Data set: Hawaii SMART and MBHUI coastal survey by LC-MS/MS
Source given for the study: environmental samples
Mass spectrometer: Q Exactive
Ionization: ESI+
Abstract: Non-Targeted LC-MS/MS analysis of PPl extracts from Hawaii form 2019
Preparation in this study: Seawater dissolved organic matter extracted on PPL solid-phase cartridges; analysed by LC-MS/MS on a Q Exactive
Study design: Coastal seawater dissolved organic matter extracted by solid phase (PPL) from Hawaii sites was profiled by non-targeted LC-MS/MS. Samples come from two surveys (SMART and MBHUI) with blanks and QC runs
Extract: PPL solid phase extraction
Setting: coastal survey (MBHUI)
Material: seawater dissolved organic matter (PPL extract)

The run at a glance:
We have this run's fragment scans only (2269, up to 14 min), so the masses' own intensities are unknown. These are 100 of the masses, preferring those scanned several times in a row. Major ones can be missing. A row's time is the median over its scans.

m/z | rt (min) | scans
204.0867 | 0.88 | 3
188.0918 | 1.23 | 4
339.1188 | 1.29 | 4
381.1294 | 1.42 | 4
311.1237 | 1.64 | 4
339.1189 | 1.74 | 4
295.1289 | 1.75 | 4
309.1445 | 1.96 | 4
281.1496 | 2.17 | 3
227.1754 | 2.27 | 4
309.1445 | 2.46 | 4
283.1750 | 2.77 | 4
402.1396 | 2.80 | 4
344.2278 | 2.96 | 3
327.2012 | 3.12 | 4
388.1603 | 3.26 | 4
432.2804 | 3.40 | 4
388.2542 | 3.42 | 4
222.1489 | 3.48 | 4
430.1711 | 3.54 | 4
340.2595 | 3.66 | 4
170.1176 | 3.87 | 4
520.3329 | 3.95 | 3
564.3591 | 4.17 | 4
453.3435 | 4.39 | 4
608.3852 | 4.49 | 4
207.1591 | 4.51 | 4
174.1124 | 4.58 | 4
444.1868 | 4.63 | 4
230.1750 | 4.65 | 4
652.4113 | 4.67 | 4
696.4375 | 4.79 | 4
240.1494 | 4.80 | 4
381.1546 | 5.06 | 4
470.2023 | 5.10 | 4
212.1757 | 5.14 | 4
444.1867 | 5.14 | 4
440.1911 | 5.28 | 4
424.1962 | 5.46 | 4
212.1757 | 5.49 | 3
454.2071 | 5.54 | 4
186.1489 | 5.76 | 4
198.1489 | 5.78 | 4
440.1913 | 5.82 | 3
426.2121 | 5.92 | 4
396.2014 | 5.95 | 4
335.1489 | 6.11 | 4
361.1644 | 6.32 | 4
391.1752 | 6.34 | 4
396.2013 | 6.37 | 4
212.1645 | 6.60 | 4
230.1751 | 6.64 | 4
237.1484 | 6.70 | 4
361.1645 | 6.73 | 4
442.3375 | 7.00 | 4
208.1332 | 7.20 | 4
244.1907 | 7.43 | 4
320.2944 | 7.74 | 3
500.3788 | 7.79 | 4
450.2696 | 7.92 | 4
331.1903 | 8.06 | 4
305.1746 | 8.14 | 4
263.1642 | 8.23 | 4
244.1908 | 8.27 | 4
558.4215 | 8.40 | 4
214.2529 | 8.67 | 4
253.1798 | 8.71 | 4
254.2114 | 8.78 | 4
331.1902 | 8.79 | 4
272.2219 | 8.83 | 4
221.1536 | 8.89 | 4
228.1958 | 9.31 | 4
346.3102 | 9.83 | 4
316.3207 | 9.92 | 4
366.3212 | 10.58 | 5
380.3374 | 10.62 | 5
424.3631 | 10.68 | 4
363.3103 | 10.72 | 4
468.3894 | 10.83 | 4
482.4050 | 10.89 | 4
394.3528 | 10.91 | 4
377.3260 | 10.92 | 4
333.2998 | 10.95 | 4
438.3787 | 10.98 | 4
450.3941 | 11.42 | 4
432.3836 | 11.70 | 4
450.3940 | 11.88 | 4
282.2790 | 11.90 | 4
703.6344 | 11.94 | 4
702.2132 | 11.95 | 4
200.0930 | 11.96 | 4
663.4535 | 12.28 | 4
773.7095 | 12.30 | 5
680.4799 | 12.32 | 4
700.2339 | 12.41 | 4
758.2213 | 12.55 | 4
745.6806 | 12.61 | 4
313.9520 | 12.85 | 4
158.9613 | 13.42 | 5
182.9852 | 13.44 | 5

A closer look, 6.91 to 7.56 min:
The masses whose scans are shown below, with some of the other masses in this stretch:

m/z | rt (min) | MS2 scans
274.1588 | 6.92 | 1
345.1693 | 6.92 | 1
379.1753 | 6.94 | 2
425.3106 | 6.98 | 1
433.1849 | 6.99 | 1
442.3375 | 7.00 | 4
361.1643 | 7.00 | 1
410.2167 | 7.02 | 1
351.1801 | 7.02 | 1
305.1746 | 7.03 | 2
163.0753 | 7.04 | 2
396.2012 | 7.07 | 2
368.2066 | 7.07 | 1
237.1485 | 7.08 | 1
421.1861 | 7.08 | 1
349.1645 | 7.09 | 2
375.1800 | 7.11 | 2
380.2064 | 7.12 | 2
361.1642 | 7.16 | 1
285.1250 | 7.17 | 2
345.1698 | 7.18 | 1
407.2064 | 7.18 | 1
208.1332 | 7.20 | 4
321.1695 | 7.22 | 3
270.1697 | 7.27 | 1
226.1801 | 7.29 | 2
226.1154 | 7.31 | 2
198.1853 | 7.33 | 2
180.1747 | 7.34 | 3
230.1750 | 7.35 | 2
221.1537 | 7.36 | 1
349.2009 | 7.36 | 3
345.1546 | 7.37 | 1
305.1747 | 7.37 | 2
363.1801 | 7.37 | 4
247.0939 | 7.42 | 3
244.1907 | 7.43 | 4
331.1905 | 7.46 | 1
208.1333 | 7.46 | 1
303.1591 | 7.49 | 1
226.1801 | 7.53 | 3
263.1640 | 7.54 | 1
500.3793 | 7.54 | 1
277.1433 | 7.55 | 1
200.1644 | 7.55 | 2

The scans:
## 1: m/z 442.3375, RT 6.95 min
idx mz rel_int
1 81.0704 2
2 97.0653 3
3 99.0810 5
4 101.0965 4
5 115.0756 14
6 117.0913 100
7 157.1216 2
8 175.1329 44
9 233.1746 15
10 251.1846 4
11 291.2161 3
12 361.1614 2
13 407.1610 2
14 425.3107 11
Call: Likely PPG (7), CC(O)COC(C)COC(C)COC(C)COC(C)COC(C)COC(C)CO (C21H44O8, [M+NH4]+). Confidence 0.75. Class: Organooxygen compounds.
Peak assignments:
- 99.0810 C6H11O+
- 115.0756 C6H11O2+
- 117.0913 C6H13O2+
- 175.1329 C9H19O3+
- 233.1746 C12H25O4+
Structure candidates for C21H44O8 [M+NH4]+, most likely first:
- 0.75 PPG (7), CC(O)COC(C)COC(C)COC(C)COC(C)COC(C)COC(C)CO
- 0.04 CC(O)COCC(C)OCC(C)OCC(C)OCC(C)OCC(C)OCC(C)O
- 0.21 none of these

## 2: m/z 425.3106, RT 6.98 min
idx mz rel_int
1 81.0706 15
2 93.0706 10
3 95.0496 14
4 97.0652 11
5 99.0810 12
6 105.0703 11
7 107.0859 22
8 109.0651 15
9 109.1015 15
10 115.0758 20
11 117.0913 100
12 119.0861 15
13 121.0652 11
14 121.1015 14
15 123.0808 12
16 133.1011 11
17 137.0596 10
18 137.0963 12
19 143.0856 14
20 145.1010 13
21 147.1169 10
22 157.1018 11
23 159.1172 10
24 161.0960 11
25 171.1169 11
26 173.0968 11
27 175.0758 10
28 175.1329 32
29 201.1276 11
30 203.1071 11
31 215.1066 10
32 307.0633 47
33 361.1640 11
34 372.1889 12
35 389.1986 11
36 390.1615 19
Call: Comes out with scan 1, and together they fit one molecule, C21H44O8, as [M+NH4]+ there and [M+H]+ here. Likely PPG (7), CC(O)COC(C)COC(C)COC(C)COC(C)COC(C)COC(C)CO (C21H44O8, [M+H]+). Confidence 0.79.
Peak assignments:
- 81.0706 C6H9+
- 93.0706 C7H9+
- 95.0496 C6H7O+
- 97.0652 C6H9O+
- 99.0810 C6H11O+
- 105.0703 C8H9+
- 107.0859 C8H11+
- 109.0651 C7H9O+
- 109.1015 C8H13+
- 115.0758 C6H11O2+
- 117.0913 C6H13O2+
- 119.0861 C9H11+
- 121.0652 C8H9O+
- 121.1015 C9H13+
- 123.0808 C8H11O+
- 133.1011 C10H13+
- 137.0596 C8H9O2+
- 137.0963 C9H13O+
- 143.0856 C11H11+
- 145.1010 C11H13+
- 147.1169 C11H15+
- 157.1018 C12H13+
- 159.1172 C12H15+
- 161.0960 C11H13O+
- 171.1169 C13H15+
- 173.0968 C12H13O+
- 175.0758 C11H11O2+
- 175.1329 C9H19O3+
- 201.1276 C14H17O+
- 203.1071 C13H15O2+
Structure candidates for C21H44O8 [M+H]+, most likely first:
- 0.79 PPG (7), CC(O)COC(C)COC(C)COC(C)COC(C)COC(C)COC(C)CO
- 0.21 none of these

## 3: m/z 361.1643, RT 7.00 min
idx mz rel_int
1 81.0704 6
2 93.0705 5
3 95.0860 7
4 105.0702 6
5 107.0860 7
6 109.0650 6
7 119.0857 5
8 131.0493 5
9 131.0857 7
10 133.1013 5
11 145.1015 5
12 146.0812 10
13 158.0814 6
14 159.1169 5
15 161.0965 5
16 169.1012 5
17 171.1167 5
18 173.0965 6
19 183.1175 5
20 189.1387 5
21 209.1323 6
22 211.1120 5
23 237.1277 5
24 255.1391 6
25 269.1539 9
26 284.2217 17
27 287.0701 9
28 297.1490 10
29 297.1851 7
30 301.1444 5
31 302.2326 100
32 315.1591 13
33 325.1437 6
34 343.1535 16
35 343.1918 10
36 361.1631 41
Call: Ion C20H25O6+, likely [M+H]+ of C20H24O6; structure open. Much of the strong signal is not assigned to this ion.

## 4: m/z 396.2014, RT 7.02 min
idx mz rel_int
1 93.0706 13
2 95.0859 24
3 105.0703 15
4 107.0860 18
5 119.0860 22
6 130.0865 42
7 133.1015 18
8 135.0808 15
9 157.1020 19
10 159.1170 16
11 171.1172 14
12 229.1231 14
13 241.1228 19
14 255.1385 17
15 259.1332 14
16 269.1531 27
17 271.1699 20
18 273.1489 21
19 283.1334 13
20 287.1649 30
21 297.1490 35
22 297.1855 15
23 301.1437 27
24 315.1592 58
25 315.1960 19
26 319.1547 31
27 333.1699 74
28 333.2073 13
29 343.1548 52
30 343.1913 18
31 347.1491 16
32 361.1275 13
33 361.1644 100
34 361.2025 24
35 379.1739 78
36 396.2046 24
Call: Ion formula C20H30NO7+; adduct and structure open. Confidence 1.00.
Peak assignments:
- 93.0706 C7H9+
- 95.0859 C7H11+
- 105.0703 C8H9+
- 107.0860 C8H11+
- 119.0860 C9H11+
- 133.1015 C10H13+
- 135.0808 C9H11O+
- 157.1020 C12H13+
- 159.1170 C12H15+
- 171.1172 C13H15+
- 229.1231 C15H17O2+
- 255.1385 C17H19O2+
- 259.1332 C16H19O3+
- 271.1699 C18H23O2+
- 273.1489 C17H21O3+
- 283.1334 C18H19O3+
- 287.1649 C18H23O3+
- 297.1490 C19H21O3+
- 301.1437 C18H21O4+
- 315.1592 C19H23O4+
- 319.1547 C18H23O5+
- 333.1699 C19H25O5+
- 343.1548 C20H23O5+
- 347.1491 C19H23O6+
- 396.2046 precursor

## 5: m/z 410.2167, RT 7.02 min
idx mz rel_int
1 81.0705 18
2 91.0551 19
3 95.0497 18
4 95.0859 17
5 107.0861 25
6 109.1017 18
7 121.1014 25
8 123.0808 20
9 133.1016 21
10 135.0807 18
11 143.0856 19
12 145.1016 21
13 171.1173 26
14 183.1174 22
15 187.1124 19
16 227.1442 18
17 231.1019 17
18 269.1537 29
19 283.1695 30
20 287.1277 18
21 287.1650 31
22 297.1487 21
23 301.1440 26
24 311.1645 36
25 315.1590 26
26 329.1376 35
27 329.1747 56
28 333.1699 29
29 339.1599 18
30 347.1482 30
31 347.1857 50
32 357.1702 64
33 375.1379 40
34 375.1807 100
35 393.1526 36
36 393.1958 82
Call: Precursor loses H2O + NH3 to 375.1807. Small ions: 171.1173 C13H15+, 145.1016 C11H13+, 143.0856 C11H11+, 135.0807 C9H11O+, 133.1016 C10H13+, 123.0808 C8H11O+, 121.1014 C9H13+, 109.1017 C8H13+, 107.0861 C8H11+, 95.0859 C7H11+, 95.0497 C6H7O+, 81.0705 C6H9+. No confident formula. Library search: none.

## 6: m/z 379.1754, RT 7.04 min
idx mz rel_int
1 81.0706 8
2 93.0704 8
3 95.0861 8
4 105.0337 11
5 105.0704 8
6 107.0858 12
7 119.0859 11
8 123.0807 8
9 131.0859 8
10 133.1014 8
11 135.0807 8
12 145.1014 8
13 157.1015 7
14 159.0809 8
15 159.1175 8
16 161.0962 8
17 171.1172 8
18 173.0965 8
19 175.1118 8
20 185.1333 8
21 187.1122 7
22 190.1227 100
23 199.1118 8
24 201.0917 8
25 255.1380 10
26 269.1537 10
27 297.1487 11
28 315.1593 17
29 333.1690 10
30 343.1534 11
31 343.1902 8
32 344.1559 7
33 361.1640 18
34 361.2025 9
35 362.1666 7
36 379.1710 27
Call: Ion C20H27O7+, likely [M+H]+ of C20H26O7; structure open.

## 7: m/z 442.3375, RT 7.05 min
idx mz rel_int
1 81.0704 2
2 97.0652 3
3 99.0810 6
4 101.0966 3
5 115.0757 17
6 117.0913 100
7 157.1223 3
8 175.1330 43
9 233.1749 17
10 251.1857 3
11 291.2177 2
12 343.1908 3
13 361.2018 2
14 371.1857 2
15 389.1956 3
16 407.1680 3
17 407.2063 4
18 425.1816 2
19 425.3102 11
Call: Likely PPG (7), CC(O)COC(C)COC(C)COC(C)COC(C)COC(C)COC(C)CO (C21H44O8, [M+NH4]+). Confidence 0.74. Class: Organooxygen compounds.
Peak assignments:
- 99.0810 C6H11O+
- 115.0757 C6H11O2+
- 117.0913 C6H13O2+
- 175.1330 C9H19O3+
- 233.1749 C12H25O4+
Structure candidates for C21H44O8 [M+NH4]+, most likely first:
- 0.74 PPG (7), CC(O)COC(C)COC(C)COC(C)COC(C)COC(C)COC(C)CO
- 0.04 CC(O)COCC(C)OCC(C)OCC(C)OCC(C)OCC(C)OCC(C)O
- 0.22 none of these

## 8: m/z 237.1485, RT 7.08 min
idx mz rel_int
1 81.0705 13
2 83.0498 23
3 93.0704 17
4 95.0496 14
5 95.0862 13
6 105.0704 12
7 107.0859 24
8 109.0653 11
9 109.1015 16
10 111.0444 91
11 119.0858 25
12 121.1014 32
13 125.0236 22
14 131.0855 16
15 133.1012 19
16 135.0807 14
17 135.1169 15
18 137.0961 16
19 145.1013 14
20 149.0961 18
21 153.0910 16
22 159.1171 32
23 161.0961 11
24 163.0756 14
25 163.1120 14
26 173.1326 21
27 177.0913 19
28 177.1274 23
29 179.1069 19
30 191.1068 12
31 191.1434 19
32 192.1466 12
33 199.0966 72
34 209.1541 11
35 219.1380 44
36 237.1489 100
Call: Ion C14H21O3+, likely [M+H]+ of C14H20O3; structure open. Confidence 0.86.
Peak assignments:
- 81.0705 C6H9+
- 83.0498 C5H7O+
- 93.0704 C7H9+
- 95.0496 C6H7O+
- 95.0862 C7H11+
- 105.0704 C8H9+
- 107.0859 C8H11+
- 109.0653 C7H9O+
- 109.1015 C8H13+
- 111.0444 C6H7O2+
- 119.0858 C9H11+
- 121.1014 C9H13+
- 125.0236 C6H5O3+
- 131.0855 C10H11+
- 133.1012 C10H13+
- 135.0807 C9H11O+
- 135.1169 C10H15+
- 137.0961 C9H13O+
- 145.1013 C11H13+
- 149.0961 C10H13O+
- 153.0910 C9H13O2+
- 159.1171 C12H15+
- 161.0961 C11H13O+
- 163.0756 C10H11O2+
- 163.1120 C11H15O+
- 173.1326 C13H17+
- 177.0913 C11H13O2+
- 177.1274 C12H17O+
- 179.1069 C11H15O2+
- 191.1068 C12H15O2+
- 191.1434 C13H19O+
- 209.1541 C13H21O2+
- 219.1380 C14H19O2+
- 237.1489 precursor

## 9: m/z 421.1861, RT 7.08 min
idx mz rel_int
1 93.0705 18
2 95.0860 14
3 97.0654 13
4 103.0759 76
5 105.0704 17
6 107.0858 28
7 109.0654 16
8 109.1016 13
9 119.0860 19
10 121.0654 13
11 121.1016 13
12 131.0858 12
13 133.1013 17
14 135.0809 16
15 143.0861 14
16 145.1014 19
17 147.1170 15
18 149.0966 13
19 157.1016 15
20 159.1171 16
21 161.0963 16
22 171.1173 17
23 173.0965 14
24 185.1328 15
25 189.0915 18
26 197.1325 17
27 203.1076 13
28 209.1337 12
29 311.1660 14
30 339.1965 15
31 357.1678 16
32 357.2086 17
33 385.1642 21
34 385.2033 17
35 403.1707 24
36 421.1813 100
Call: Small ions: 171.1173 C13H15+, 159.1171 C12H15+, 157.1016 C12H13+, 149.0966 C10H13O+, 147.1170 C11H15+, 145.1014 C11H13+, 143.0861 C11H11+, 135.0809 C9H11O+, 133.1013 C10H13+, 131.0858 C10H11+, 121.1016 C9H13+, 121.0654 C8H9O+, 119.0860 C9H11+, 109.1016 C8H13+, 109.0654 C7H9O+, 107.0858 C8H11+, 105.0704 C8H9+, 103.0759 C5H11O2+, 97.0654 C6H9O+, 95.0860 C7H11+, 93.0705 C7H9+. No confident formula. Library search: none.

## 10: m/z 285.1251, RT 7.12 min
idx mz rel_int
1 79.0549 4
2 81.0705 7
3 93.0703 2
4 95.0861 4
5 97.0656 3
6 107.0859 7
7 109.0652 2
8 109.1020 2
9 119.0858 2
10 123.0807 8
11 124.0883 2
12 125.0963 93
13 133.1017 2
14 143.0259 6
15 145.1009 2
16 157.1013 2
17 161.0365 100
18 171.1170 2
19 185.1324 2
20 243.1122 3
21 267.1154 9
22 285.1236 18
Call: Tentative composition C16H17N2O3+.

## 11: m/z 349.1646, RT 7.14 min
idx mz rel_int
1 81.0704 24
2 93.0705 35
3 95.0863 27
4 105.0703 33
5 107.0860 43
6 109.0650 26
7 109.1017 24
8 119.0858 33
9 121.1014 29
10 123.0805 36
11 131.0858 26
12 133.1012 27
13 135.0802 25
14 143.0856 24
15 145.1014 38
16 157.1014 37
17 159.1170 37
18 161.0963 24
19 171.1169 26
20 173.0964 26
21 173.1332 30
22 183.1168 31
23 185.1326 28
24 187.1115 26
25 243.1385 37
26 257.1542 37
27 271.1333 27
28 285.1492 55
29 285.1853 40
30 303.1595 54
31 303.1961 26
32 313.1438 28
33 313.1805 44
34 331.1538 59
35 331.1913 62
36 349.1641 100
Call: Ion C19H25O6+, likely [M+H]+ of C19H24O6; structure open. Confidence 0.86.
Peak assignments:
- 81.0704 C6H9+
- 93.0705 C7H9+
- 95.0863 C7H11+
- 105.0703 C8H9+
- 107.0860 C8H11+
- 109.0650 C7H9O+
- 109.1017 C8H13+
- 119.0858 C9H11+
- 121.1014 C9H13+
- 123.0805 C8H11O+
- 131.0858 C10H11+
- 133.1012 C10H13+
- 135.0802 C9H11O+
- 143.0856 C11H11+
- 145.1014 C11H13+
- 157.1014 C12H13+
- 159.1170 C12H15+
- 161.0963 C11H13O+
- 171.1169 C13H15+
- 173.0964 C12H13O+
- 173.1332 C13H17+
- 183.1168 C14H15+
- 185.1326 C14H17+
- 187.1115 C13H15O+
- 243.1385 C16H19O2+
- 257.1542 C17H21O2+
- 271.1333 C17H19O3+
- 285.1492 C18H21O3+
- 303.1595 C18H23O4+
- 313.1438 C19H21O4+
- 349.1641 precursor

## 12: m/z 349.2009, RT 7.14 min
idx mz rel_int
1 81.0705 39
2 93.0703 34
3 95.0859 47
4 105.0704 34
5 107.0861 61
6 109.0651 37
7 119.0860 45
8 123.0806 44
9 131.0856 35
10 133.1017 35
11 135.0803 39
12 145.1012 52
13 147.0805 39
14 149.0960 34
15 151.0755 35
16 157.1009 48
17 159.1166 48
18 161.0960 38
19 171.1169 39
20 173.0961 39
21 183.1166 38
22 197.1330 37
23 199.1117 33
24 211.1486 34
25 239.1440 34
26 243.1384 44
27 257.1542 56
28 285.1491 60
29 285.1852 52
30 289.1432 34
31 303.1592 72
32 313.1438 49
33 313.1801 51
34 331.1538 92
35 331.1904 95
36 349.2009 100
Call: Ion C20H29O5+, likely [M+H]+ of C20H28O5; structure open. Confidence 0.79.
Peak assignments:
- 81.0705 C6H9+
- 93.0703 C7H9+
- 95.0859 C7H11+
- 105.0704 C8H9+
- 107.0861 C8H11+
- 109.0651 C7H9O+
- 119.0860 C9H11+
- 123.0806 C8H11O+
- 131.0856 C10H11+
- 133.1017 C10H13+
- 135.0803 C9H11O+
- 145.1012 C11H13+
- 147.0805 C10H11O+
- 149.0960 C10H13O+
- 151.0755 C9H11O2+
- 157.1009 C12H13+
- 159.1166 C12H15+
- 161.0960 C11H13O+
- 171.1169 C13H15+
- 173.0961 C12H13O+
- 183.1166 C14H15+
- 197.1330 C15H17+
- 199.1117 C14H15O+
- 211.1486 C16H19+
- 239.1440 C17H19O+
- 243.1384 C16H19O2+
- 257.1542 C17H21O2+
- 285.1491 C18H21O3+
- 285.1852 C19H25O2+
- 303.1592 C18H23O4+
- 313.1801 C20H25O3+
- 331.1904 C20H27O4+
- 349.2009 precursor

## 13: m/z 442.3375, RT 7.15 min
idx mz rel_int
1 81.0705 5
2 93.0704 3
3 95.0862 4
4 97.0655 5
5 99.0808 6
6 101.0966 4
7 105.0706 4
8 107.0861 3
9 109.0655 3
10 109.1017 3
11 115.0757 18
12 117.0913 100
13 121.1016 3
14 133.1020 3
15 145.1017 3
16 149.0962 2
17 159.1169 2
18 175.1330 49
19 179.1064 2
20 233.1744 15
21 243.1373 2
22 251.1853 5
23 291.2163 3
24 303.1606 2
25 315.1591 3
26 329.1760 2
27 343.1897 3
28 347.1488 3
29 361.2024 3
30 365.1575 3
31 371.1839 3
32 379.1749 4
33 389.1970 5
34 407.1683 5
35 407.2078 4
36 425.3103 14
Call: Likely PPG (7), CC(O)COC(C)COC(C)COC(C)COC(C)COC(C)COC(C)CO (C21H44O8, [M+NH4]+). Confidence 0.73. Class: Organooxygen compounds.
Peak assignments:
- 81.0705 C6H9+
- 95.0862 C7H11+
- 97.0655 C6H9O+
- 99.0808 C6H11O+
- 105.0706 C8H9+
- 115.0757 C6H11O2+
- 117.0913 C6H13O2+
- 175.1330 C9H19O3+
- 251.1853 C12H27O5+
Structure candidates for C21H44O8 [M+NH4]+, most likely first:
- 0.73 PPG (7), CC(O)COC(C)COC(C)COC(C)COC(C)COC(C)COC(C)CO
- 0.04 CC(O)COCC(C)OCC(C)OCC(C)OCC(C)OCC(C)OCC(C)O
- 0.23 none of these

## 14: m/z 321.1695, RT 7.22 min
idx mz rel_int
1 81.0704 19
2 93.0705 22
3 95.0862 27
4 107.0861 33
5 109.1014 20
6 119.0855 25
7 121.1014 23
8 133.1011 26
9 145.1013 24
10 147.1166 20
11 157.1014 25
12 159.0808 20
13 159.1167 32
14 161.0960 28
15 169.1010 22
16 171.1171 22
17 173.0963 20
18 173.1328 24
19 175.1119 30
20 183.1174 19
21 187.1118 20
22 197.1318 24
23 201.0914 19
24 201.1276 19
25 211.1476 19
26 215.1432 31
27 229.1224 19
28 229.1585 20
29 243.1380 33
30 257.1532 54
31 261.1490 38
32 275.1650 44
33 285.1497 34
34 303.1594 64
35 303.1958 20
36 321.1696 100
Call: Ion C18H25O5+, likely [M+H]+ of C18H24O5; structure open. Confidence 0.88.
Peak assignments:
- 81.0704 C6H9+
- 93.0705 C7H9+
- 95.0862 C7H11+
- 107.0861 C8H11+
- 109.1014 C8H13+
- 119.0855 C9H11+
- 121.1014 C9H13+
- 133.1011 C10H13+
- 145.1013 C11H13+
- 147.1166 C11H15+
- 157.1014 C12H13+
- 159.0808 C11H11O+
- 159.1167 C12H15+
- 161.0960 C11H13O+
- 169.1010 C13H13+
- 171.1171 C13H15+
- 173.0963 C12H13O+
- 173.1328 C13H17+
- 175.1119 C12H15O+
- 183.1174 C14H15+
- 187.1118 C13H15O+
- 201.0914 C13H13O2+
- 201.1276 C14H17O+
- 215.1432 C15H19O+
- 229.1224 C15H17O2+
- 229.1585 C16H21O+
- 243.1380 C16H19O2+
- 261.1490 C16H21O3+
- 275.1650 C17H23O3+
- 285.1497 C18H21O3+
- 303.1594 C18H23O4+
- 321.1696 precursor

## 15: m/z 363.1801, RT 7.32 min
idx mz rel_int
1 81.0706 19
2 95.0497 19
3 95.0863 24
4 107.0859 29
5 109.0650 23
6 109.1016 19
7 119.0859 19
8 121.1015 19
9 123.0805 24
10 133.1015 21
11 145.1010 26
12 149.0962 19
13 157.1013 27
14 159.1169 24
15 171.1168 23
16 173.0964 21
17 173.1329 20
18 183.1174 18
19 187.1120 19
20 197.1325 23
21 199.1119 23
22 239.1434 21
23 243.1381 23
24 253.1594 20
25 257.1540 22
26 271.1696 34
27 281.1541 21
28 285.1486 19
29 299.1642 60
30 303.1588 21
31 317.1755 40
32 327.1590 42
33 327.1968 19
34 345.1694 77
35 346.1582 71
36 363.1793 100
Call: Ion C20H27O6+, likely [M+H]+ of C20H26O6; structure open. Confidence 0.91.
Peak assignments:
- 81.0706 C6H9+
- 95.0497 C6H7O+
- 95.0863 C7H11+
- 107.0859 C8H11+
- 109.0650 C7H9O+
- 109.1016 C8H13+
- 119.0859 C9H11+
- 121.1015 C9H13+
- 123.0805 C8H11O+
- 133.1015 C10H13+
- 145.1010 C11H13+
- 149.0962 C10H13O+
- 157.1013 C12H13+
- 159.1169 C12H15+
- 171.1168 C13H15+
- 173.0964 C12H13O+
- 173.1329 C13H17+
- 183.1174 C14H15+
- 187.1120 C13H15O+
- 197.1325 C15H17+
- 199.1119 C14H15O+
- 239.1434 C17H19O+
- 243.1381 C16H19O2+
- 253.1594 C18H21O+
- 257.1540 C17H21O2+
- 271.1696 C18H23O2+
- 281.1541 C19H21O2+
- 285.1486 C18H21O3+
- 299.1642 C19H23O3+
- 317.1755 C19H25O4+
- 327.1590 C20H23O4+
- 363.1793 precursor

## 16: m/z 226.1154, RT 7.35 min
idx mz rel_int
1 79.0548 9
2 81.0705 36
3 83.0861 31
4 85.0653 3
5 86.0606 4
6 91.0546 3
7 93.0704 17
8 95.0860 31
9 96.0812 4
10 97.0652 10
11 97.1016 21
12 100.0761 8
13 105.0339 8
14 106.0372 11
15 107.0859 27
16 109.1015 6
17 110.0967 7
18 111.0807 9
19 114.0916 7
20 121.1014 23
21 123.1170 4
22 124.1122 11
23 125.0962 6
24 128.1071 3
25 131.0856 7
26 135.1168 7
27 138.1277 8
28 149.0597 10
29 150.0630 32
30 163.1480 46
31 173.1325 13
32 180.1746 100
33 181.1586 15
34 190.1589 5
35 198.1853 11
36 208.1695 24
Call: Small ions: 114.0916 C6H12NO+, 100.0761 C5H10NO+, 97.0652 C6H9O+. No confident formula. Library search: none.

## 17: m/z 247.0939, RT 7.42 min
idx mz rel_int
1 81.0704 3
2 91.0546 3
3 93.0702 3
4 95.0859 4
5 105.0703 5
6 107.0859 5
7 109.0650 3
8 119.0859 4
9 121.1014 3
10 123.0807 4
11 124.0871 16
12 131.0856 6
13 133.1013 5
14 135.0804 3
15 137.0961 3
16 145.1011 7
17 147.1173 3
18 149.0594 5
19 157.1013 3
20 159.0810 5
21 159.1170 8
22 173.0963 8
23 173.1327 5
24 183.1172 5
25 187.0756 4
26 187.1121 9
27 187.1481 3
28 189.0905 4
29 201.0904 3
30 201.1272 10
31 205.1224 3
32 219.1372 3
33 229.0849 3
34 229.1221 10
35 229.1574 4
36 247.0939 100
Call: Ion C12H16NaO4+, likely [M+Na]+ of C12H16O4; structure open. Confidence 0.85.
Peak assignments:
- 81.0704 C6H9+
- 91.0546 C7H7+
- 93.0702 C7H9+
- 95.0859 C7H11+
- 105.0703 C8H9+
- 107.0859 C8H11+
- 109.0650 C7H9O+
- 119.0859 C9H11+
- 121.1014 C9H13+
- 123.0807 C8H11O+
- 131.0856 C10H11+
- 133.1013 C10H13+
- 135.0804 C9H11O+
- 137.0961 C9H13O+
- 145.1011 C11H13+
- 149.0594 C9H9O2+
- 159.0810 C11H11O+
- 173.0963 C12H13O+
- 187.0756 C12H11O2+
- 229.0849 C12H14NaO3+
- 247.0939 precursor

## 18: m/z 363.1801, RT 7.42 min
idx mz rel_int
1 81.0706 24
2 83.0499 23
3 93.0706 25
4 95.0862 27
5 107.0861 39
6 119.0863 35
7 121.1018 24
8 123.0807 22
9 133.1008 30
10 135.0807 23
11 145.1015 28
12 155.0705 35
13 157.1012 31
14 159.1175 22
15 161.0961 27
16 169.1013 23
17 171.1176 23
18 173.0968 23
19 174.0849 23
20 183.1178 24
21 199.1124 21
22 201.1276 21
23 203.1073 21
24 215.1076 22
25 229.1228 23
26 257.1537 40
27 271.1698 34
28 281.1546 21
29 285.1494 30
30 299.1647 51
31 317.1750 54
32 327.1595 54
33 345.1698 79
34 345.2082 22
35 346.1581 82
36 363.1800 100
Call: Ion C20H27O6+, likely [M+H]+ of C20H26O6; structure open. Confidence 0.85.
Peak assignments:
- 81.0706 C6H9+
- 83.0499 C5H7O+
- 93.0706 C7H9+
- 95.0862 C7H11+
- 107.0861 C8H11+
- 119.0863 C9H11+
- 121.1018 C9H13+
- 123.0807 C8H11O+
- 133.1008 C10H13+
- 135.0807 C9H11O+
- 145.1015 C11H13+
- 155.0705 C8H11O3+
- 157.1012 C12H13+
- 159.1175 C12H15+
- 161.0961 C11H13O+
- 169.1013 C13H13+
- 171.1176 C13H15+
- 173.0968 C12H13O+
- 183.1178 C14H15+
- 199.1124 C14H15O+
- 201.1276 C14H17O+
- 203.1073 C13H15O2+
- 215.1076 C14H15O2+
- 229.1228 C15H17O2+
- 257.1537 C17H21O2+
- 271.1698 C18H23O2+
- 281.1546 C19H21O2+
- 285.1494 C18H21O3+
- 299.1647 C19H23O3+
- 317.1750 C19H25O4+
- 327.1595 C20H23O4+
- 345.1698 C20H25O5+
- 363.1800 precursor

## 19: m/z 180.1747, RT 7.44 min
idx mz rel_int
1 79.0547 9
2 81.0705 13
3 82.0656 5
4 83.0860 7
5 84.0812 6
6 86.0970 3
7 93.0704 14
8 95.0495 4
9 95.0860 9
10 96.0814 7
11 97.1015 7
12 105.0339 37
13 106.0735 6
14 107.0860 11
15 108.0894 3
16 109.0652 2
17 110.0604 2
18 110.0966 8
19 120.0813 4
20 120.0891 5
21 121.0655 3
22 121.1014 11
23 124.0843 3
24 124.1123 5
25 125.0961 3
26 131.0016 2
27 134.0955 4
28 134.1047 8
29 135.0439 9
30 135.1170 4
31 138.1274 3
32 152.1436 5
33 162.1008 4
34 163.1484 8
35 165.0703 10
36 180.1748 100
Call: Ion formula C12H22N+; adduct and structure open. Possibly formed in the source. Confidence 1.00.
Peak assignments:
- 79.0547 C6H7+
- 81.0705 C6H9+
- 82.0656 C5H8N+
- 83.0860 C6H11+
- 84.0812 C5H10N+
- 86.0970 C5H12N+
- 93.0704 C7H9+
- 95.0860 C7H11+
- 96.0814 C6H10N+
- 97.1015 C7H13+
- 107.0860 C8H11+
- 110.0966 C7H12N+
- 121.1014 C9H13+
- 124.1123 C8H14N+
- 135.1170 C10H15+
- 138.1274 C9H16N+
- 152.1436 C10H18N+
- 163.1484 C12H19+
- 180.1748 precursor

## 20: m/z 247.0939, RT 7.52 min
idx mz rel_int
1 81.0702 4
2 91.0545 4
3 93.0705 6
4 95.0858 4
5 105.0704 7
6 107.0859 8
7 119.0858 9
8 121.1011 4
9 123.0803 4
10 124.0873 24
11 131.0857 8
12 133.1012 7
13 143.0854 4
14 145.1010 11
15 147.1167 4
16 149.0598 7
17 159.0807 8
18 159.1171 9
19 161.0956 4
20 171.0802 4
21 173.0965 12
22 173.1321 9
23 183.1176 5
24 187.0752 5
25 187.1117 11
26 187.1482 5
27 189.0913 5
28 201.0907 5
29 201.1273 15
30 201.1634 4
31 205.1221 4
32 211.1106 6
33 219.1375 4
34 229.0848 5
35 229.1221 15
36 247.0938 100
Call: Ion C12H16NaO4+, likely [M+Na]+ of C12H16O4; structure open. Confidence 0.85.
Peak assignments:
- 81.0702 C6H9+
- 91.0545 C7H7+
- 93.0705 C7H9+
- 95.0858 C7H11+
- 105.0704 C8H9+
- 107.0859 C8H11+
- 119.0858 C9H11+
- 121.1011 C9H13+
- 123.0803 C8H11O+
- 131.0857 C10H11+
- 133.1012 C10H13+
- 143.0854 C11H11+
- 145.1010 C11H13+
- 149.0598 C9H9O2+
- 159.0807 C11H11O+
- 161.0956 C11H13O+
- 171.0802 C12H11O+
- 173.0965 C12H13O+
- 187.0752 C12H11O2+
- 189.0913 C12H13O2+
- 229.0848 C12H14NaO3+
- 247.0938 precursor

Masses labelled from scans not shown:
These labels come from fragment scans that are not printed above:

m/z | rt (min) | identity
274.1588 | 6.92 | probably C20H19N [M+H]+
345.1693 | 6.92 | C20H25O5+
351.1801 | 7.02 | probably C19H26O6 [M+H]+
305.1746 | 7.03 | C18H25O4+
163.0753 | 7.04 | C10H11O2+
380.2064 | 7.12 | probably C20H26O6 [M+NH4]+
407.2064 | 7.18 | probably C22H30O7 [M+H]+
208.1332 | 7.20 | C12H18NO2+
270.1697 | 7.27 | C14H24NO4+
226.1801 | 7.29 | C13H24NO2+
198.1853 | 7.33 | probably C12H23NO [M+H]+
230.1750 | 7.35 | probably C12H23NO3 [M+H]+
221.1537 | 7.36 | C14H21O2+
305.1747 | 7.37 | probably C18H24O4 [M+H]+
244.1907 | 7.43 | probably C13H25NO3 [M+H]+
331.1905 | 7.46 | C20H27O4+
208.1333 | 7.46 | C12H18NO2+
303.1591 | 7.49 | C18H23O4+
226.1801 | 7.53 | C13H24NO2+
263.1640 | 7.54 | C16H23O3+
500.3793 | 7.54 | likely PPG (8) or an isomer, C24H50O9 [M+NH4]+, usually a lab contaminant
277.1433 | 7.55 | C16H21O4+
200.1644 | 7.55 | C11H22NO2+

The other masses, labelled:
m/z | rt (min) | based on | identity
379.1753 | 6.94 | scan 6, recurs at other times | probably C20H26O7 [M+H]+ (perhaps background, or a peak's tail)
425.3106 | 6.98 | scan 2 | likely PPG (7), C21H44O8 [M+H]+, usually a lab contaminant
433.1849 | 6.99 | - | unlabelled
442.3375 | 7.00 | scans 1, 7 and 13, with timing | probably [M+NH4]+ of the molecule that gives 425.3106 (likely PPG (7)), usually a lab contaminant
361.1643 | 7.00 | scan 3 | probably C20H24O6 [M+H]+ (the spectrum may be mixed)
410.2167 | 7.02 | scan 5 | unlabelled
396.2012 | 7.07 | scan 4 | C20H30NO7+
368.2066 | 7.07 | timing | probably [M+NH4]+ of the molecule that gives 351.1801 (C19H26O6)
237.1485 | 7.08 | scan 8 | probably C14H20O3 [M+H]+
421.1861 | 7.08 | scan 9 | unlabelled
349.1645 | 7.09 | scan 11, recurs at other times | probably C19H24O6 [M+H]+ (perhaps background, or a peak's tail)
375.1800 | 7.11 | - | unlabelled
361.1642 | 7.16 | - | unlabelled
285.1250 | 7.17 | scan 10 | tentatively C16H17N2O3+
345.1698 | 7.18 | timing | probably [M+H-H2O]+ of the molecule that gives 380.2064 (C20H26O6)
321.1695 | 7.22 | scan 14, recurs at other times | probably C18H24O5 [M+H]+ (perhaps background, or a peak's tail)
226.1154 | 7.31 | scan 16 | unlabelled
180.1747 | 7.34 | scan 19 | C12H22N+
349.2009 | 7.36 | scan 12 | probably C20H28O5 [M+H]+
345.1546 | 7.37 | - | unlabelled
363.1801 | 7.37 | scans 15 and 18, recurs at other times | probably C20H26O6 [M+H]+ (perhaps background, or a peak's tail)
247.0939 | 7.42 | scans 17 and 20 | probably C12H16O4 [M+Na]+

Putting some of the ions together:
- At 6.98 min, 2 masses probably come from one molecule, likely PPG (7) (C21H44O8), usually a lab contaminant: 425.3106 [M+H]+ and 442.3375 [M+NH4]+.
- At 7.02 min, 2 masses probably come from one molecule, C19H26O6: 351.1801 [M+H]+ and 368.2066 [M+NH4]+.
- At 7.12 min, 2 masses probably come from one molecule, C20H26O6: 380.2064 [M+NH4]+ and 345.1698 [M+H-H2O]+.